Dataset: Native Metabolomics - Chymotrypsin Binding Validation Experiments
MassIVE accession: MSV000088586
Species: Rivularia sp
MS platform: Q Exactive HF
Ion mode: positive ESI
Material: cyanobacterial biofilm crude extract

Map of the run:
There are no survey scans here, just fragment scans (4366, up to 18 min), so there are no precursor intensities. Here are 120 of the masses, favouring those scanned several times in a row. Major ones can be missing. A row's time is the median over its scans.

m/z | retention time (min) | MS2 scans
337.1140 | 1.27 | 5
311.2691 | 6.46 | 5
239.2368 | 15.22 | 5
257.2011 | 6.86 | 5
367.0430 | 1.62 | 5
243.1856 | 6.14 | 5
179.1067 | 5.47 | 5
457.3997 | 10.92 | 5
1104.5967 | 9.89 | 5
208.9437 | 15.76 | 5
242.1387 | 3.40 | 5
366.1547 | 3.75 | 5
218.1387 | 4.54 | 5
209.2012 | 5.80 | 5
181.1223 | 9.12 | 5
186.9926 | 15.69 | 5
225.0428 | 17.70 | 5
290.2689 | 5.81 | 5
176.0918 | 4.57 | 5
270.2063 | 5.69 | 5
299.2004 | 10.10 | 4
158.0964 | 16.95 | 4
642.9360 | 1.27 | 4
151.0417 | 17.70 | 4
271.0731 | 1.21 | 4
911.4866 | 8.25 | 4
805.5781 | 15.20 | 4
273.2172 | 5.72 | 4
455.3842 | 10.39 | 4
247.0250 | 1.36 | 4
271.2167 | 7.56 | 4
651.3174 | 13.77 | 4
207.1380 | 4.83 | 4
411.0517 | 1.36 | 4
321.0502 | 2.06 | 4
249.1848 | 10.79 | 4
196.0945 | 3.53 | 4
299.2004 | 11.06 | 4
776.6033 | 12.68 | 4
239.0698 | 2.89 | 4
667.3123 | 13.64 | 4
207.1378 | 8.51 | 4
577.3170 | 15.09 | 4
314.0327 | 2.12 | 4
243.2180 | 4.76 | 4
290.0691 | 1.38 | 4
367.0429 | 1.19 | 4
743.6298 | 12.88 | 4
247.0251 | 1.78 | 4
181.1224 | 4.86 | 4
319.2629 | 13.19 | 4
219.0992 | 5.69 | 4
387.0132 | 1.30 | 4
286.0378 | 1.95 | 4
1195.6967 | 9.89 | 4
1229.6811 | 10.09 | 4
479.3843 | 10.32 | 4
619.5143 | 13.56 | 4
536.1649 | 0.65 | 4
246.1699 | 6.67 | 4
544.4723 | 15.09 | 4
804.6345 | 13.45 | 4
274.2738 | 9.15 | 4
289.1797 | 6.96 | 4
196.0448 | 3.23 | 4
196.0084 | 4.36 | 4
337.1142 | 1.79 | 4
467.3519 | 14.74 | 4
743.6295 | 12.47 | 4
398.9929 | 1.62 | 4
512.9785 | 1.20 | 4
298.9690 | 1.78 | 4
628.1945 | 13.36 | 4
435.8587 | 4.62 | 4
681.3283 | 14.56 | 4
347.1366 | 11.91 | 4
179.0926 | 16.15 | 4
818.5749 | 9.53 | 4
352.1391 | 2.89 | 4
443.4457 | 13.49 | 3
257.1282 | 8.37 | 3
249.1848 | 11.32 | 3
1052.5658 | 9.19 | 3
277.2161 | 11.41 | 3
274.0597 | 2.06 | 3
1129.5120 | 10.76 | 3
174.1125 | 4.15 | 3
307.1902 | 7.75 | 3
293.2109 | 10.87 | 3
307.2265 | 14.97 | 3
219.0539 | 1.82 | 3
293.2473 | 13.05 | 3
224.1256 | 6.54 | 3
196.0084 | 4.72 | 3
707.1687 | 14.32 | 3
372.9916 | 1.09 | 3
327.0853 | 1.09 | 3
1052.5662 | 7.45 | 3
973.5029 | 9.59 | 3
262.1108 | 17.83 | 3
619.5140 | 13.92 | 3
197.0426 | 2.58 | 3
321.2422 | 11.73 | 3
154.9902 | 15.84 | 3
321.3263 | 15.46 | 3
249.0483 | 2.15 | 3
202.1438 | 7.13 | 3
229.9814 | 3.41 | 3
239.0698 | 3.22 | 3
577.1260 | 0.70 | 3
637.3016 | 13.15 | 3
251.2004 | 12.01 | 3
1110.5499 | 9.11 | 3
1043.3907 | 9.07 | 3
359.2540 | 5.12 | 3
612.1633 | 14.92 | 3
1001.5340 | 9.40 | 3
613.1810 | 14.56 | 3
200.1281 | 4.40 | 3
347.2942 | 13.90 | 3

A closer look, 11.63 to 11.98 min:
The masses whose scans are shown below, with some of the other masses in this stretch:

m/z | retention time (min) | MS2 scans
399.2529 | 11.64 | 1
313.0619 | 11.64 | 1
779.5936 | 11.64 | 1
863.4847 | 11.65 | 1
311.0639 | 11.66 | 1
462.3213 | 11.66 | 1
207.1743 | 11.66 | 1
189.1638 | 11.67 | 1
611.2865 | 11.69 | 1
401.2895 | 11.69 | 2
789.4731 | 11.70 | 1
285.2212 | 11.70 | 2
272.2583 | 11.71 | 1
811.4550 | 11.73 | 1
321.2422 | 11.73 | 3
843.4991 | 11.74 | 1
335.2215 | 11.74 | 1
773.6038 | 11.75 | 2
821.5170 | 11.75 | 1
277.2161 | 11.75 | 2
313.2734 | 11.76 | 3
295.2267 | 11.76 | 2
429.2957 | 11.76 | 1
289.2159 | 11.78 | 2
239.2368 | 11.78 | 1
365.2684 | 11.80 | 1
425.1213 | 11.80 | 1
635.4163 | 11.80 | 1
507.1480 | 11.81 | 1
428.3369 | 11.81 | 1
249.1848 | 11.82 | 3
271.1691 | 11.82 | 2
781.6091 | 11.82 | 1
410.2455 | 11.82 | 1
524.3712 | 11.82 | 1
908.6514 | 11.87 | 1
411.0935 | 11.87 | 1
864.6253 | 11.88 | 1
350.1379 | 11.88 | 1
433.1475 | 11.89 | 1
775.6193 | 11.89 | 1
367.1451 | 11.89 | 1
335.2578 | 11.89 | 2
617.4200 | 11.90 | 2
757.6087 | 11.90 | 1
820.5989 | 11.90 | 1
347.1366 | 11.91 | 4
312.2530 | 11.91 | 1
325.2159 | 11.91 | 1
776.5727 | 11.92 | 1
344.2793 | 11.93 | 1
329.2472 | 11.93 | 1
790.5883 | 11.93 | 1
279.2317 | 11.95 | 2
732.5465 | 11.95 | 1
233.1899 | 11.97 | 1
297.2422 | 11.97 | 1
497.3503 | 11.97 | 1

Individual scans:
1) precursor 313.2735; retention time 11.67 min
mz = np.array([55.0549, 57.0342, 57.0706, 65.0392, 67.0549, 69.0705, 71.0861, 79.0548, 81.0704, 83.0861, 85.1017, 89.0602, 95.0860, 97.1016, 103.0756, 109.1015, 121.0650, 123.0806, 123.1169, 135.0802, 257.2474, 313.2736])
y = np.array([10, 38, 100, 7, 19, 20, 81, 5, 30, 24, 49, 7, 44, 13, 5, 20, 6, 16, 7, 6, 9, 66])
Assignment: Ion formula C19H37O3+; adduct and structure open. Class: Glycerolipids.
Peak formulas, by exact mass: m/z 313.2736 precursor; m/z 257.2474 C16H33O2+; m/z 135.0802 C9H11O+; m/z 123.1169 C9H15+; m/z 123.0806 C8H11O+; m/z 121.0650 C8H9O+; m/z 109.1015 C8H13+; m/z 103.0756 C5H11O2+; m/z 97.1016 C7H13+; m/z 95.0860 C7H11+; m/z 85.1017 C6H13+; m/z 83.0861 C6H11+; m/z 81.0704 C6H9+; m/z 79.0548 C6H7+; m/z 71.0861 C5H11+; m/z 69.0705 C5H9+; m/z 67.0549 C5H7+; m/z 65.0392 C5H5+; m/z 57.0706 C4H9+; m/z 57.0342 C3H5O+; m/z 55.0549 C4H7+

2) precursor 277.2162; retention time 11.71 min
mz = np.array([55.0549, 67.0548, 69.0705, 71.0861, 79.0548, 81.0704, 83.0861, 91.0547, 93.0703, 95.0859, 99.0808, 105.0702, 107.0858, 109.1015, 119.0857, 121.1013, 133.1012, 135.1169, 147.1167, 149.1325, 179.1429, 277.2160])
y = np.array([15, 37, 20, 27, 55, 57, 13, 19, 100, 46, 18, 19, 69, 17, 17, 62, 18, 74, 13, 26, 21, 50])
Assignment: Ion formula C18H29O2+; adduct and structure open.
Peak formulas, by exact mass: m/z 277.2160 precursor; m/z 179.1429 C12H19O+; m/z 149.1325 C11H17+; m/z 147.1167 C11H15+; m/z 135.1169 C10H15+; m/z 133.1012 C10H13+; m/z 121.1013 C9H13+; m/z 119.0857 C9H11+; m/z 109.1015 C8H13+; m/z 107.0858 C8H11+; m/z 105.0702 C8H9+; m/z 99.0808 C6H11O+; m/z 95.0859 C7H11+; m/z 93.0703 C7H9+; m/z 91.0547 C7H7+; m/z 83.0861 C6H11+; m/z 81.0704 C6H9+; m/z 79.0548 C6H7+; m/z 71.0861 C5H11+; m/z 69.0705 C5H9+; m/z 67.0548 C5H7+; m/z 55.0549 C4H7+

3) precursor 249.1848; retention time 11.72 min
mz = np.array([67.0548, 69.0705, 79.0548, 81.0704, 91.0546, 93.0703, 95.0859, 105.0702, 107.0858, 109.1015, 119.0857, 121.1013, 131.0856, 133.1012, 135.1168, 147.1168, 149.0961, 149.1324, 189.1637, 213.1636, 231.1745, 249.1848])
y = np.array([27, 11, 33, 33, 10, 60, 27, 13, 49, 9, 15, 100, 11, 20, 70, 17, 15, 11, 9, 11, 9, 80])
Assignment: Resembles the [M+H-H2O]+ spectrum of FA 18:3;O (m/z 277.2162); the precursor differs by -C2H4. (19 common, 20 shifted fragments) That gives C16H25O2+.
Peak formulas, by exact mass: m/z 249.1848 precursor; m/z 231.1745 C16H23O+; m/z 213.1636 C16H21+; m/z 189.1637 C14H21+; m/z 149.1324 C11H17+; m/z 149.0961 C10H13O+; m/z 147.1168 C11H15+; m/z 135.1168 C10H15+; m/z 133.1012 C10H13+; m/z 131.0856 C10H11+; m/z 121.1013 C9H13+; m/z 119.0857 C9H11+; m/z 109.1015 C8H13+; m/z 107.0858 C8H11+; m/z 105.0702 C8H9+; m/z 95.0859 C7H11+; m/z 93.0703 C7H9+; m/z 91.0546 C7H7+; m/z 81.0704 C6H9+; m/z 79.0548 C6H7+; m/z 69.0705 C5H9+; m/z 67.0548 C5H7+

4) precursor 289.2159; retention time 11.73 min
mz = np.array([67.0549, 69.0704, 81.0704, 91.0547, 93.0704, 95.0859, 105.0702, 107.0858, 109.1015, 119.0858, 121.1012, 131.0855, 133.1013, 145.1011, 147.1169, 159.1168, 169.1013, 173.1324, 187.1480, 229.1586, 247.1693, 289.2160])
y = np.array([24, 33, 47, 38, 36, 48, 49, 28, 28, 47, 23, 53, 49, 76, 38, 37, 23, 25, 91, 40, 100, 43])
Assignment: Ion formula C19H29O2+; adduct and structure open.
Peak formulas, by exact mass: m/z 289.2160 precursor; m/z 247.1693 C16H23O2+; m/z 229.1586 C16H21O+; m/z 187.1480 C14H19+; m/z 173.1324 C13H17+; m/z 159.1168 C12H15+; m/z 147.1169 C11H15+; m/z 145.1011 C11H13+; m/z 133.1013 C10H13+; m/z 131.0855 C10H11+; m/z 121.1012 C9H13+; m/z 119.0858 C9H11+; m/z 109.1015 C8H13+; m/z 107.0858 C8H11+; m/z 105.0702 C8H9+; m/z 95.0859 C7H11+; m/z 93.0704 C7H9+; m/z 91.0547 C7H7+; m/z 81.0704 C6H9+; m/z 69.0704 C5H9+; m/z 67.0549 C5H7+

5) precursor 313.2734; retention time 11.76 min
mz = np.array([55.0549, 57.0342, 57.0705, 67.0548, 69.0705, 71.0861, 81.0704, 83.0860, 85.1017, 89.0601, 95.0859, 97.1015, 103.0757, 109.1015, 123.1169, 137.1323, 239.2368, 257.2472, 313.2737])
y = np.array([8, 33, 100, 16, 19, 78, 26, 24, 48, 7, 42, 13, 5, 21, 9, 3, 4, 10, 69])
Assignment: Lipid MG 16:0 (C19H38O4, [M+H-H2O]+); chains and positions are not fixed.
Peak formulas, by exact mass: m/z 313.2737 precursor; m/z 257.2472 C16H33O2+; m/z 239.2368 C16H31O+; m/z 123.1169 C9H15+; m/z 109.1015 C8H13+; m/z 103.0757 C5H11O2+; m/z 97.1015 C7H13+; m/z 95.0859 C7H11+; m/z 85.1017 C6H13+; m/z 83.0860 C6H11+; m/z 81.0704 C6H9+; m/z 71.0861 C5H11+; m/z 69.0705 C5H9+; m/z 67.0548 C5H7+; m/z 57.0705 C4H9+; m/z 57.0342 C3H5O+; m/z 55.0549 C4H7+

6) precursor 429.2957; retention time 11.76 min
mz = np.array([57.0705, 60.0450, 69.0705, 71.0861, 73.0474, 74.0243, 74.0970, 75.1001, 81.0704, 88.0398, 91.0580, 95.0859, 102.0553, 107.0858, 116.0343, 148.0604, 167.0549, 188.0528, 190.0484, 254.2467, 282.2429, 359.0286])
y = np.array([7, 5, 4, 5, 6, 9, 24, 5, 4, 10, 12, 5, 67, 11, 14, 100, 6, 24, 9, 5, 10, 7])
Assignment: Ion C22H41N2O6+, likely [M+H]+ of C22H40N2O6; structure open. Class: Carboxylic acids and derivatives.
Peak formulas, by exact mass: m/z 282.2429 C17H32NO2+; m/z 167.0549 C5H11O6+; m/z 148.0604 C5H10NO4+; m/z 116.0343 C4H6NO3+; m/z 107.0858 C8H11+; m/z 102.0553 C4H8NO2+; m/z 95.0859 C7H11+; m/z 88.0398 C3H6NO2+; m/z 74.0970 C4H12N+; m/z 74.0243 C2H4NO2+; m/z 71.0861 C5H11+; m/z 60.0450 C2H6NO+; m/z 57.0705 C4H9+

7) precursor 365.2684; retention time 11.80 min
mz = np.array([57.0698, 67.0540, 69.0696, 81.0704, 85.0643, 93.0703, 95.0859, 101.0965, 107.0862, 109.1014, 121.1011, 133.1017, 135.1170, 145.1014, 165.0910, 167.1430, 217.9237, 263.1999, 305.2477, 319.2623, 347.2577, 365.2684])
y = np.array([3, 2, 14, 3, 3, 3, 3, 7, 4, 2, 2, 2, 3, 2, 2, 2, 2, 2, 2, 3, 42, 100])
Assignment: Ion C22H37O4+, likely [M+H]+ of C22H36O4; structure open.

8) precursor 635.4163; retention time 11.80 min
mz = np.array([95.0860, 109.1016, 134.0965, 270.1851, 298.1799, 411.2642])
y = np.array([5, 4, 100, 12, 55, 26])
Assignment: Low-mass fragments fit 134.0965 C9H12N+. Formula candidates: C37H55N4O5+ 0.12.

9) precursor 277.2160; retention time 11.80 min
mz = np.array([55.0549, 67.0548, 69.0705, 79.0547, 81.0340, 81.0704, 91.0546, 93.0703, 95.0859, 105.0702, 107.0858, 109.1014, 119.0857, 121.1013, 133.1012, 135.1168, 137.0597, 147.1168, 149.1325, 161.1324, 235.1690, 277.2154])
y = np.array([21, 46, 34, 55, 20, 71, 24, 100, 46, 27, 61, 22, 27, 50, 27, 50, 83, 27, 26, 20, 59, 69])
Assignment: Ion formula C18H29O2+; adduct and structure open. Class: Fatty Acyls.
Peak formulas, by exact mass: m/z 277.2154 precursor; m/z 235.1690 C15H23O2+; m/z 161.1324 C12H17+; m/z 149.1325 C11H17+; m/z 147.1168 C11H15+; m/z 137.0597 C8H9O2+; m/z 135.1168 C10H15+; m/z 133.1012 C10H13+; m/z 121.1013 C9H13+; m/z 119.0857 C9H11+; m/z 109.1014 C8H13+; m/z 107.0858 C8H11+; m/z 105.0702 C8H9+; m/z 95.0859 C7H11+; m/z 93.0703 C7H9+; m/z 91.0546 C7H7+; m/z 81.0704 C6H9+; m/z 81.0340 C5H5O+; m/z 79.0547 C6H7+; m/z 69.0705 C5H9+; m/z 67.0548 C5H7+; m/z 55.0549 C4H7+

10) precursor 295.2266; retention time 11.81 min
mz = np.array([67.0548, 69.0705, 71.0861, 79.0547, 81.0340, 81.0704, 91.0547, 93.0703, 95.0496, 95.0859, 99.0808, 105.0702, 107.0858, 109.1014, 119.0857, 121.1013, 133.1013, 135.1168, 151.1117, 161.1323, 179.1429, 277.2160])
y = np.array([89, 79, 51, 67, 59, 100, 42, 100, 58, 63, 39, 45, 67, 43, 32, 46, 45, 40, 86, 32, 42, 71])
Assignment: A weak lead: FA 18:3;O, C18H30O3, [M+H]+.
Peak formulas, by exact mass: m/z 277.2160 C18H29O2+; m/z 179.1429 C12H19O+; m/z 161.1323 C12H17+; m/z 151.1117 C10H15O+; m/z 135.1168 C10H15+; m/z 133.1013 C10H13+; m/z 121.1013 C9H13+; m/z 119.0857 C9H11+; m/z 109.1014 C8H13+; m/z 107.0858 C8H11+; m/z 105.0702 C8H9+; m/z 99.0808 C6H11O+; m/z 95.0859 C7H11+; m/z 95.0496 C6H7O+; m/z 93.0703 C7H9+; m/z 91.0547 C7H7+; m/z 81.0704 C6H9+; m/z 81.0340 C5H5O+; m/z 79.0547 C6H7+; m/z 71.0861 C5H11+; m/z 69.0705 C5H9+; m/z 67.0548 C5H7+

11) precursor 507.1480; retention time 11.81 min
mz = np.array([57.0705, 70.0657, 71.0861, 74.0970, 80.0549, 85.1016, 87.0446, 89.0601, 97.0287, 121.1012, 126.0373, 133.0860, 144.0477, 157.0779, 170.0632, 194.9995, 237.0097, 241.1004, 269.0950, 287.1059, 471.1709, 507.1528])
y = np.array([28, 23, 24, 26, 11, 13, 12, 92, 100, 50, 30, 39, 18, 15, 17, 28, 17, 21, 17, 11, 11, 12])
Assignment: Low-mass fragments fit 133.0860 C6H13O3+, 121.1012 C9H13+, 97.0287 C5H5O2+, 89.0601 C4H9O2+, 87.0446 C4H7O2+, 85.1016 C6H13+, 74.0970 C4H12N+, 71.0861 C5H11+, 70.0657 C4H8N+, 57.0705 C4H9+. Often a marker: 133.0860 (polyethylene glycol unit), 89.0601 (polyethylene glycol unit), 70.0657 (proline immonium); isomers are possible.

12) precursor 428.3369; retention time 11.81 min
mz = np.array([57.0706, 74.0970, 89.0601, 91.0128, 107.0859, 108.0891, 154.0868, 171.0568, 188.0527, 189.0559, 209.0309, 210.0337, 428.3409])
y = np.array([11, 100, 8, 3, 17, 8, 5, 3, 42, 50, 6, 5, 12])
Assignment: Tentative composition C24H46NO5+. This spectrum alone may not be enough to confirm it.
Peak formulas, by exact mass: m/z 428.3409 precursor; m/z 154.0868 C8H12NO2+; m/z 107.0859 C8H11+; m/z 57.0706 C4H9+

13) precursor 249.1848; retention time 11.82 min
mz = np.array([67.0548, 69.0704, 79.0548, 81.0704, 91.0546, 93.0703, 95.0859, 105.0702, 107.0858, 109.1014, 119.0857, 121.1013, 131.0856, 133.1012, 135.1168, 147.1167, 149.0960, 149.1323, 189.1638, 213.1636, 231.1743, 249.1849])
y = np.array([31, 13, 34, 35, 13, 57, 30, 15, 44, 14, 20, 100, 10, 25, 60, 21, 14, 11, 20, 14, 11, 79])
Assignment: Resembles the [M+H-H2O]+ spectrum of FA 18:3;O (m/z 277.2162); the precursor differs by -C2H4. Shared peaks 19, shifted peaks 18. Ion formula C16H25O2+. Treat the relationship as a lead only.
Peak formulas, by exact mass: m/z 249.1849 precursor; m/z 231.1743 C16H23O+; m/z 213.1636 C16H21+; m/z 189.1638 C14H21+; m/z 149.1323 C11H17+; m/z 149.0960 C10H13O+; m/z 147.1167 C11H15+; m/z 135.1168 C10H15+; m/z 133.1012 C10H13+; m/z 131.0856 C10H11+; m/z 121.1013 C9H13+; m/z 119.0857 C9H11+; m/z 109.1014 C8H13+; m/z 107.0858 C8H11+; m/z 105.0702 C8H9+; m/z 95.0859 C7H11+; m/z 93.0703 C7H9+; m/z 91.0546 C7H7+; m/z 81.0704 C6H9+; m/z 79.0548 C6H7+; m/z 69.0704 C5H9+; m/z 67.0548 C5H7+

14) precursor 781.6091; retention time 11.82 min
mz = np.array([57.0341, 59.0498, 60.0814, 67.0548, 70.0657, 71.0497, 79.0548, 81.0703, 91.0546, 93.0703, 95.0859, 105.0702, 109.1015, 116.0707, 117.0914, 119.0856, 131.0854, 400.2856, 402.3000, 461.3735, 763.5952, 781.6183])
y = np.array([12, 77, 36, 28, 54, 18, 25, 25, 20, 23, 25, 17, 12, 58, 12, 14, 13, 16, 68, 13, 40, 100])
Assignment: Low-mass fragments fit 131.0854 C10H11+, 119.0856 C9H11+, 117.0914 C6H13O2+, 116.0707 C5H10NO2+, 109.1015 C8H13+, 105.0702 C8H9+, 95.0859 C7H11+, 93.0703 C7H9+, 91.0546 C7H7+, 81.0703 C6H9+, 79.0548 C6H7+, 71.0497 C4H7O+, 70.0657 C4H8N+, 67.0548 C5H7+. Often a marker: 91.0546 (benzyl or tropylium), 70.0657 (proline immonium); isomers are possible.

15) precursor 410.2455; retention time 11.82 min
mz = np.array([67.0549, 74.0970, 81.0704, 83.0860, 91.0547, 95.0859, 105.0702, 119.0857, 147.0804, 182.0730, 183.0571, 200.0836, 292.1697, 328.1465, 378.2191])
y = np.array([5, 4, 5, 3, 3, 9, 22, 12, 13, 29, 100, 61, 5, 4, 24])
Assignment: [M+H]+ of C23H36ClNO3; a weak lead is Malyngamide Y, CCCCCC(CC=CCCC(=O)NCC(=CCl)C1=CCCC(C)C1=O)OC or something close to it. Class: Prenol lipids.
Peak formulas, by exact mass: m/z 200.0836 C10H15ClNO+; m/z 183.0571 C10H12ClO+; m/z 182.0730 C10H13ClN+; m/z 147.0804 C10H11O+; m/z 119.0857 C9H11+; m/z 105.0702 C8H9+; m/z 95.0859 C7H11+; m/z 81.0704 C6H9+; m/z 67.0549 C5H7+

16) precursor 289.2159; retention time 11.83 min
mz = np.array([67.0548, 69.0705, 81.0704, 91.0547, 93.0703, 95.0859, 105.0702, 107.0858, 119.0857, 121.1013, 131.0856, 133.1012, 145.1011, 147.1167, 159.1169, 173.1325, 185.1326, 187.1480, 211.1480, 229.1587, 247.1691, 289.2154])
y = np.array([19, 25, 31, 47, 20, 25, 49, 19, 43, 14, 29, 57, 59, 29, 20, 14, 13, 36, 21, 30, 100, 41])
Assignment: Ion formula C19H29O2+; adduct and structure open.
Peak formulas, by exact mass: m/z 289.2154 precursor; m/z 247.1691 C16H23O2+; m/z 229.1587 C16H21O+; m/z 211.1480 C16H19+; m/z 187.1480 C14H19+; m/z 185.1326 C14H17+; m/z 173.1325 C13H17+; m/z 159.1169 C12H15+; m/z 147.1167 C11H15+; m/z 145.1011 C11H13+; m/z 133.1012 C10H13+; m/z 131.0856 C10H11+; m/z 121.1013 C9H13+; m/z 119.0857 C9H11+; m/z 107.0858 C8H11+; m/z 105.0702 C8H9+; m/z 95.0859 C7H11+; m/z 93.0703 C7H9+; m/z 91.0547 C7H7+; m/z 81.0704 C6H9+; m/z 69.0705 C5H9+; m/z 67.0548 C5H7+

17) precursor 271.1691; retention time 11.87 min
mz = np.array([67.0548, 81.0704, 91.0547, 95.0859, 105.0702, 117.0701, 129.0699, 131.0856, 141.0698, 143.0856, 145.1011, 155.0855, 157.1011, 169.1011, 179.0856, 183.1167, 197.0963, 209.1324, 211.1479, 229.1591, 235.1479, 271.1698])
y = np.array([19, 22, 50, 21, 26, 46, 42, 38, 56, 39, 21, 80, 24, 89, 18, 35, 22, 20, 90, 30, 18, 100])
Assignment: Ion formula C18H23O2+; adduct and structure open.
Peak formulas, by exact mass: m/z 271.1698 precursor; m/z 235.1479 C18H19+; m/z 229.1591 C16H21O+; m/z 211.1479 C16H19+; m/z 209.1324 C16H17+; m/z 197.0963 C14H13O+; m/z 183.1167 C14H15+; m/z 169.1011 C13H13+; m/z 157.1011 C12H13+; m/z 155.0855 C12H11+; m/z 145.1011 C11H13+; m/z 143.0856 C11H11+; m/z 141.0698 C11H9+; m/z 131.0856 C10H11+; m/z 129.0699 C10H9+; m/z 117.0701 C9H9+; m/z 105.0702 C8H9+; m/z 95.0859 C7H11+; m/z 91.0547 C7H7+; m/z 81.0704 C6H9+; m/z 67.0548 C5H7+

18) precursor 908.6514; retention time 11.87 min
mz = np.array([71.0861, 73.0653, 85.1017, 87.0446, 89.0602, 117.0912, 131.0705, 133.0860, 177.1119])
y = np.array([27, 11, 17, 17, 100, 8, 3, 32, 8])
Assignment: [M+NH4]+ of C44H90O17; a weak lead is CCCCCCCCCCCCOCCOCCOCCOCCOCCOCCOCCOCCOCCOCCOCCOCCOCCOCCOCCOCCO or something close to it.
Ranked candidates for C44H90O17 [M+NH4]+: CCCCCCCCCCCCOCCOCCOCCOCCOCCOCCOCCOCCOCCOCCOCCOCCOCCOCCOCCOCCO (25%); other (75%)
Peak formulas, by exact mass: m/z 177.1119 C8H17O4+; m/z 133.0860 C6H13O3+; m/z 117.0912 C6H13O2+; m/z 89.0602 C4H9O2+; m/z 87.0446 C4H7O2+; m/z 85.1017 C6H13+; m/z 73.0653 C4H9O+; m/z 71.0861 C5H11+

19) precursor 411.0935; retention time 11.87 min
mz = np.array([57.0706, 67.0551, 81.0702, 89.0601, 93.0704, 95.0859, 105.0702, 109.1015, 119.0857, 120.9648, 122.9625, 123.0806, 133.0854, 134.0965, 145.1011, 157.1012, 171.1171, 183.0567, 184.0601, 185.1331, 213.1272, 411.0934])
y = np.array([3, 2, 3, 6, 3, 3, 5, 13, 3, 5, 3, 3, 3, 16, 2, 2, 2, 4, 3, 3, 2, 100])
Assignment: Low-mass fragments fit 171.1171 C13H15+, 157.1012 C12H13+, 134.0965 C9H12N+, 123.0806 C8H11O+, 119.0857 C9H11+, 109.1015 C8H13+, 105.0702 C8H9+, 95.0859 C7H11+, 93.0704 C7H9+, 89.0601 C4H9O2+, 81.0702 C6H9+. Often a marker: 89.0601 (polyethylene glycol unit); isomers are possible.

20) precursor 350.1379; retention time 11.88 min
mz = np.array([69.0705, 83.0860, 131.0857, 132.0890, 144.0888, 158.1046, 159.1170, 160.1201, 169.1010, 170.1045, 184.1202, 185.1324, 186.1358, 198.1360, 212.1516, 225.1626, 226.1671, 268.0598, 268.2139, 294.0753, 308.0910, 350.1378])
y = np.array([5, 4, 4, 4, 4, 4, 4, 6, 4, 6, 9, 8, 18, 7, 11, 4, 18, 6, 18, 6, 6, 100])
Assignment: Mass differences fit C3H6 to 308.0910, C4H8 to 294.0753. Low-mass fragments fit 170.1045 C6H12N5O+, 159.1170 C12H15+, 131.0857 C10H11+, 83.0860 C6H11+, 69.0705 C5H9+.

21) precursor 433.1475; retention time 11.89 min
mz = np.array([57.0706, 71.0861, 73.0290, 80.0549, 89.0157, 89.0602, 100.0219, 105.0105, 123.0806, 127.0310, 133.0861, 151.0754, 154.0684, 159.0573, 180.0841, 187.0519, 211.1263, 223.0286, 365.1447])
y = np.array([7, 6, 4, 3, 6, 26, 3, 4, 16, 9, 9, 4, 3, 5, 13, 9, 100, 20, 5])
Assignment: Low-mass fragments fit 133.0861 C6H13O3+, 123.0806 C8H11O+, 89.0602 C4H9O2+, 71.0861 C5H11+. Often a marker: 89.0602 (polyethylene glycol unit); isomers are possible.

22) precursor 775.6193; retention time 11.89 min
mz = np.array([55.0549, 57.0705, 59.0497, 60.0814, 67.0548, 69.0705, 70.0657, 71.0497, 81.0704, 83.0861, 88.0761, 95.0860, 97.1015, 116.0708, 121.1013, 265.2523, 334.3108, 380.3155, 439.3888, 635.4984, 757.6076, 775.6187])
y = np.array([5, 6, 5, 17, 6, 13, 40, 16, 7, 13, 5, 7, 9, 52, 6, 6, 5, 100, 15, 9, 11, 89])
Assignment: Low-mass fragments fit 121.1013 C9H13+, 116.0708 C5H10NO2+, 97.1015 C7H13+, 95.0860 C7H11+, 83.0861 C6H11+, 81.0704 C6H9+, 71.0497 C4H7O+, 70.0657 C4H8N+, 69.0705 C5H9+, 67.0548 C5H7+. Often a marker: 70.0657 (proline immonium); isomers are possible.

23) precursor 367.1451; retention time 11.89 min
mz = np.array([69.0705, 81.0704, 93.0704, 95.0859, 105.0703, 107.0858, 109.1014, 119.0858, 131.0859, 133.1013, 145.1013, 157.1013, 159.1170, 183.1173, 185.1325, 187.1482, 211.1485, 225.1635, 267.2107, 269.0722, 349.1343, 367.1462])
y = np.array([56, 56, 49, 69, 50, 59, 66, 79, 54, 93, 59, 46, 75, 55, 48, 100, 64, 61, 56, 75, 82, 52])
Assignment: Low-mass fragments fit 159.1170 C12H15+, 157.1013 C12H13+, 145.1013 C11H13+, 133.1013 C10H13+, 131.0859 C10H11+, 119.0858 C9H11+, 109.1014 C8H13+, 107.0858 C8H11+, 105.0703 C8H9+, 95.0859 C7H11+, 93.0704 C7H9+, 81.0704 C6H9+, 69.0705 C5H9+.

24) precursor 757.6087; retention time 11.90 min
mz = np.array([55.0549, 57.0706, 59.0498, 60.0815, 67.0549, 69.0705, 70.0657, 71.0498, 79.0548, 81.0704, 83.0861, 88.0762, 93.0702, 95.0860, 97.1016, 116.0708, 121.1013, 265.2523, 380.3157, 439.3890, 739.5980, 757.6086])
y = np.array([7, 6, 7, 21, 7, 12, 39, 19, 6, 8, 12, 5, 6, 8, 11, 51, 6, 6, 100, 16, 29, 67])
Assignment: Low-mass fragments fit 121.1013 C9H13+, 116.0708 C5H10NO2+, 97.1016 C7H13+, 95.0860 C7H11+, 93.0702 C7H9+, 88.0762 C4H10NO+, 83.0861 C6H11+, 81.0704 C6H9+, 79.0548 C6H7+, 71.0498 C4H7O+, 70.0657 C4H8N+, 69.0705 C5H9+. Often a marker: 70.0657 (proline immonium); isomers are possible.

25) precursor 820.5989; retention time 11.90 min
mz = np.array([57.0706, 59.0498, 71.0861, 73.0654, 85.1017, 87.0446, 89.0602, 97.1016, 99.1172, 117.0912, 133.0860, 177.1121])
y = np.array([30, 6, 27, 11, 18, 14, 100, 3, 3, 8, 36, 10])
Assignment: Ion C40H86NO15+, likely [M+NH4]+ of C40H82O15; structure open.
Ranked candidates for C40H82O15 [M+NH4]+: CCCCCCCCCCCCOCCOCCOCCOCCOCCOCCOCCOCCOCCOCCOCCOCCOCCOCCO (42%); other (58%)
Peak formulas, by exact mass: m/z 177.1121 C8H17O4+; m/z 133.0860 C6H13O3+; m/z 117.0912 C6H13O2+; m/z 89.0602 C4H9O2+; m/z 87.0446 C4H7O2+; m/z 85.1017 C6H13+; m/z 73.0654 C4H9O+; m/z 71.0861 C5H11+; m/z 59.0498 C3H7O+; m/z 57.0706 C4H9+

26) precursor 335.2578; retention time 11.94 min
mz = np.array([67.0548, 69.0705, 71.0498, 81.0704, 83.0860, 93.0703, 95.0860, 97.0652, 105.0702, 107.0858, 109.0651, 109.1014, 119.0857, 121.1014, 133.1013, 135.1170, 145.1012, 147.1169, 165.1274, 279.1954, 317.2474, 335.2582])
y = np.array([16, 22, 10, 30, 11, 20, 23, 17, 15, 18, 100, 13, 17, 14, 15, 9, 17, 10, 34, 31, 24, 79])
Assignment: Ion formula C21H35O3+; adduct and structure open.
Peak formulas, by exact mass: m/z 335.2582 precursor; m/z 317.2474 C21H33O2+; m/z 279.1954 C17H27O3+; m/z 165.1274 C11H17O+; m/z 147.1169 C11H15+; m/z 145.1012 C11H13+; m/z 135.1170 C10H15+; m/z 133.1013 C10H13+; m/z 121.1014 C9H13+; m/z 119.0857 C9H11+; m/z 109.1014 C8H13+; m/z 109.0651 C7H9O+; m/z 107.0858 C8H11+; m/z 105.0702 C8H9+; m/z 97.0652 C6H9O+; m/z 95.0860 C7H11+; m/z 93.0703 C7H9+; m/z 83.0860 C6H11+; m/z 81.0704 C6H9+; m/z 71.0498 C4H7O+; m/z 69.0705 C5H9+; m/z 67.0548 C5H7+

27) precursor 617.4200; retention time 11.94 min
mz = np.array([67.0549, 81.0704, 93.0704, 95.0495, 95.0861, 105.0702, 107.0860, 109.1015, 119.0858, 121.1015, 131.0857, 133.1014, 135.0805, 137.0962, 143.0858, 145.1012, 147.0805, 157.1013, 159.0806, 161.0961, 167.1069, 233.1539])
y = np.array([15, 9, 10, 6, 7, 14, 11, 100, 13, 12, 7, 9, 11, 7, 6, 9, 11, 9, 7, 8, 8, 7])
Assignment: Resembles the [M+H]+ spectrum of Fucoxanthin (CC(=O)OC1CC(C)(C)C(=C=CC(C)=CC=CC(C)=CC=CC=C(C)C=CC=C(C)C(=O)CC23OC2(C)CC(O)CC3(C)C)C(C)(O)C1, m/z 659.4306); the precursor differs by -C2H2O. (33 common, 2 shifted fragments) Ion C40H57O5+, neutral C40H56O5. Suggests an acetyl group removed. The scaffold is a hypothesis.
Peak formulas, by exact mass: m/z 161.0961 C11H13O+; m/z 159.0806 C11H11O+; m/z 157.1013 C12H13+; m/z 147.0805 C10H11O+; m/z 145.1012 C11H13+; m/z 143.0858 C11H11+; m/z 137.0962 C9H13O+; m/z 135.0805 C9H11O+; m/z 133.1014 C10H13+; m/z 131.0857 C10H11+; m/z 121.1015 C9H13+; m/z 119.0858 C9H11+; m/z 109.1015 C8H13+; m/z 107.0860 C8H11+; m/z 105.0702 C8H9+; m/z 95.0861 C7H11+; m/z 95.0495 C6H7O+; m/z 93.0704 C7H9+; m/z 81.0704 C6H9+; m/z 67.0549 C5H7+

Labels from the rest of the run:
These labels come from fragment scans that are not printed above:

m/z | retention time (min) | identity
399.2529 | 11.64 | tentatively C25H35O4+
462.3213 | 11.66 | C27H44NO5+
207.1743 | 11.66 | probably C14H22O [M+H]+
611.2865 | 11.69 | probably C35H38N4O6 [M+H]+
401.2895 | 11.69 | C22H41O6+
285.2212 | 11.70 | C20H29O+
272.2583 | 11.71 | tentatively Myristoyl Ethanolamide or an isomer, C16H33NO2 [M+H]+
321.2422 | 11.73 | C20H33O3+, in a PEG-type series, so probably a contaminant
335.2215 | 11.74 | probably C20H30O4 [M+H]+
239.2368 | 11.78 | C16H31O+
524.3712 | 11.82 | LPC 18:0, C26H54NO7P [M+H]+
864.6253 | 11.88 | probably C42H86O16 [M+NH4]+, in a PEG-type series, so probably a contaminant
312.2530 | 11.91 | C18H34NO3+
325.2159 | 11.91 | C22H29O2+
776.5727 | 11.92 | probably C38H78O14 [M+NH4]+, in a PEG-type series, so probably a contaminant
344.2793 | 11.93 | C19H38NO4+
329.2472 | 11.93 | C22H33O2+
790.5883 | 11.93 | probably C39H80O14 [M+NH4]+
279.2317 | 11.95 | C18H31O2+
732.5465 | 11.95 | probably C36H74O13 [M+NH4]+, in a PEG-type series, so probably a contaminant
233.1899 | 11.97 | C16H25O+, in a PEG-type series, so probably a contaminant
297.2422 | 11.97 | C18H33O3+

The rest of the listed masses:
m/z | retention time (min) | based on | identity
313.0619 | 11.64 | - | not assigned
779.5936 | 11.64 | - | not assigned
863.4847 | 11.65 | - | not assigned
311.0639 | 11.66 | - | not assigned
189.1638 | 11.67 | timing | probably [M+H-H2O]+ of the molecule that gives 207.1743 (C14H22O)
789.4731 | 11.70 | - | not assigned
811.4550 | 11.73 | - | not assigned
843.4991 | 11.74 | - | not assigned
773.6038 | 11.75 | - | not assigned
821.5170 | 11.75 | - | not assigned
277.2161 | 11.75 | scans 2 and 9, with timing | probably [M+H-H2O]+ of the molecule that gives 295.2267 (tentatively FA 18:3;O)
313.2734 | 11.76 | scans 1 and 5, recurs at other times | MG 16:0, C19H38O4 [M+H-H2O]+ (perhaps background, or a peak's tail)
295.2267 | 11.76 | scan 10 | tentatively FA 18:3;O, C18H30O3 [M+H]+
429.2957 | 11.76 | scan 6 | probably C22H40N2O6 [M+H]+
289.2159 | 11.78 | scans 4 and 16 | C19H29O2+
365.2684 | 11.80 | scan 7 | probably C22H36O4 [M+H]+, in a PEG-type series, so probably a contaminant
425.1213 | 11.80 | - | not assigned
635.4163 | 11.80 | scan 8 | not assigned
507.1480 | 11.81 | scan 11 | not assigned
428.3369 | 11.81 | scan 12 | tentatively C24H46NO5+
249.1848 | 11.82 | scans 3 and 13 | C16H25O2+
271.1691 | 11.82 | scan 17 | C18H23O2+
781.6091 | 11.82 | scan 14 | not assigned
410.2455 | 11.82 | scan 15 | tentatively Malyngamide Y or an isomer, C23H36ClNO3 [M+H]+
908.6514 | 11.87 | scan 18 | tentatively CCCCCCCCCCCCOCCOCCOCCOCCOCCOCCOCCOCCOCCOCCOCCOCCOCCOCCOCCOCCO or an isomer, C44H90O17 [M+NH4]+, usually a lab contaminant
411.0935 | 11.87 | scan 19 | not assigned
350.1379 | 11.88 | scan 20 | not assigned
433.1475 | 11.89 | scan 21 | not assigned
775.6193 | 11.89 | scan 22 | not assigned
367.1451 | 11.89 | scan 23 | not assigned
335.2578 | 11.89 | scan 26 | C21H35O3+
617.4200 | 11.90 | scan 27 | probably C40H56O5 [M+H]+
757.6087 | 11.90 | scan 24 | not assigned
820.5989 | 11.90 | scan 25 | probably C40H82O15 [M+NH4]+, in a PEG-type series, so probably a contaminant
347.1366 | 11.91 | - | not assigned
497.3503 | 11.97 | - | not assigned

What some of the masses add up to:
- At 11.66 min, 2 masses probably come from one molecule, C14H22O: 207.1743 [M+H]+ and 189.1638 [M+H-H2O]+.
- At 11.76 min, 2 masses probably come from one molecule, tentatively FA 18:3;O (C18H30O3): 295.2267 [M+H]+ and 277.2161 [M+H-H2O]+.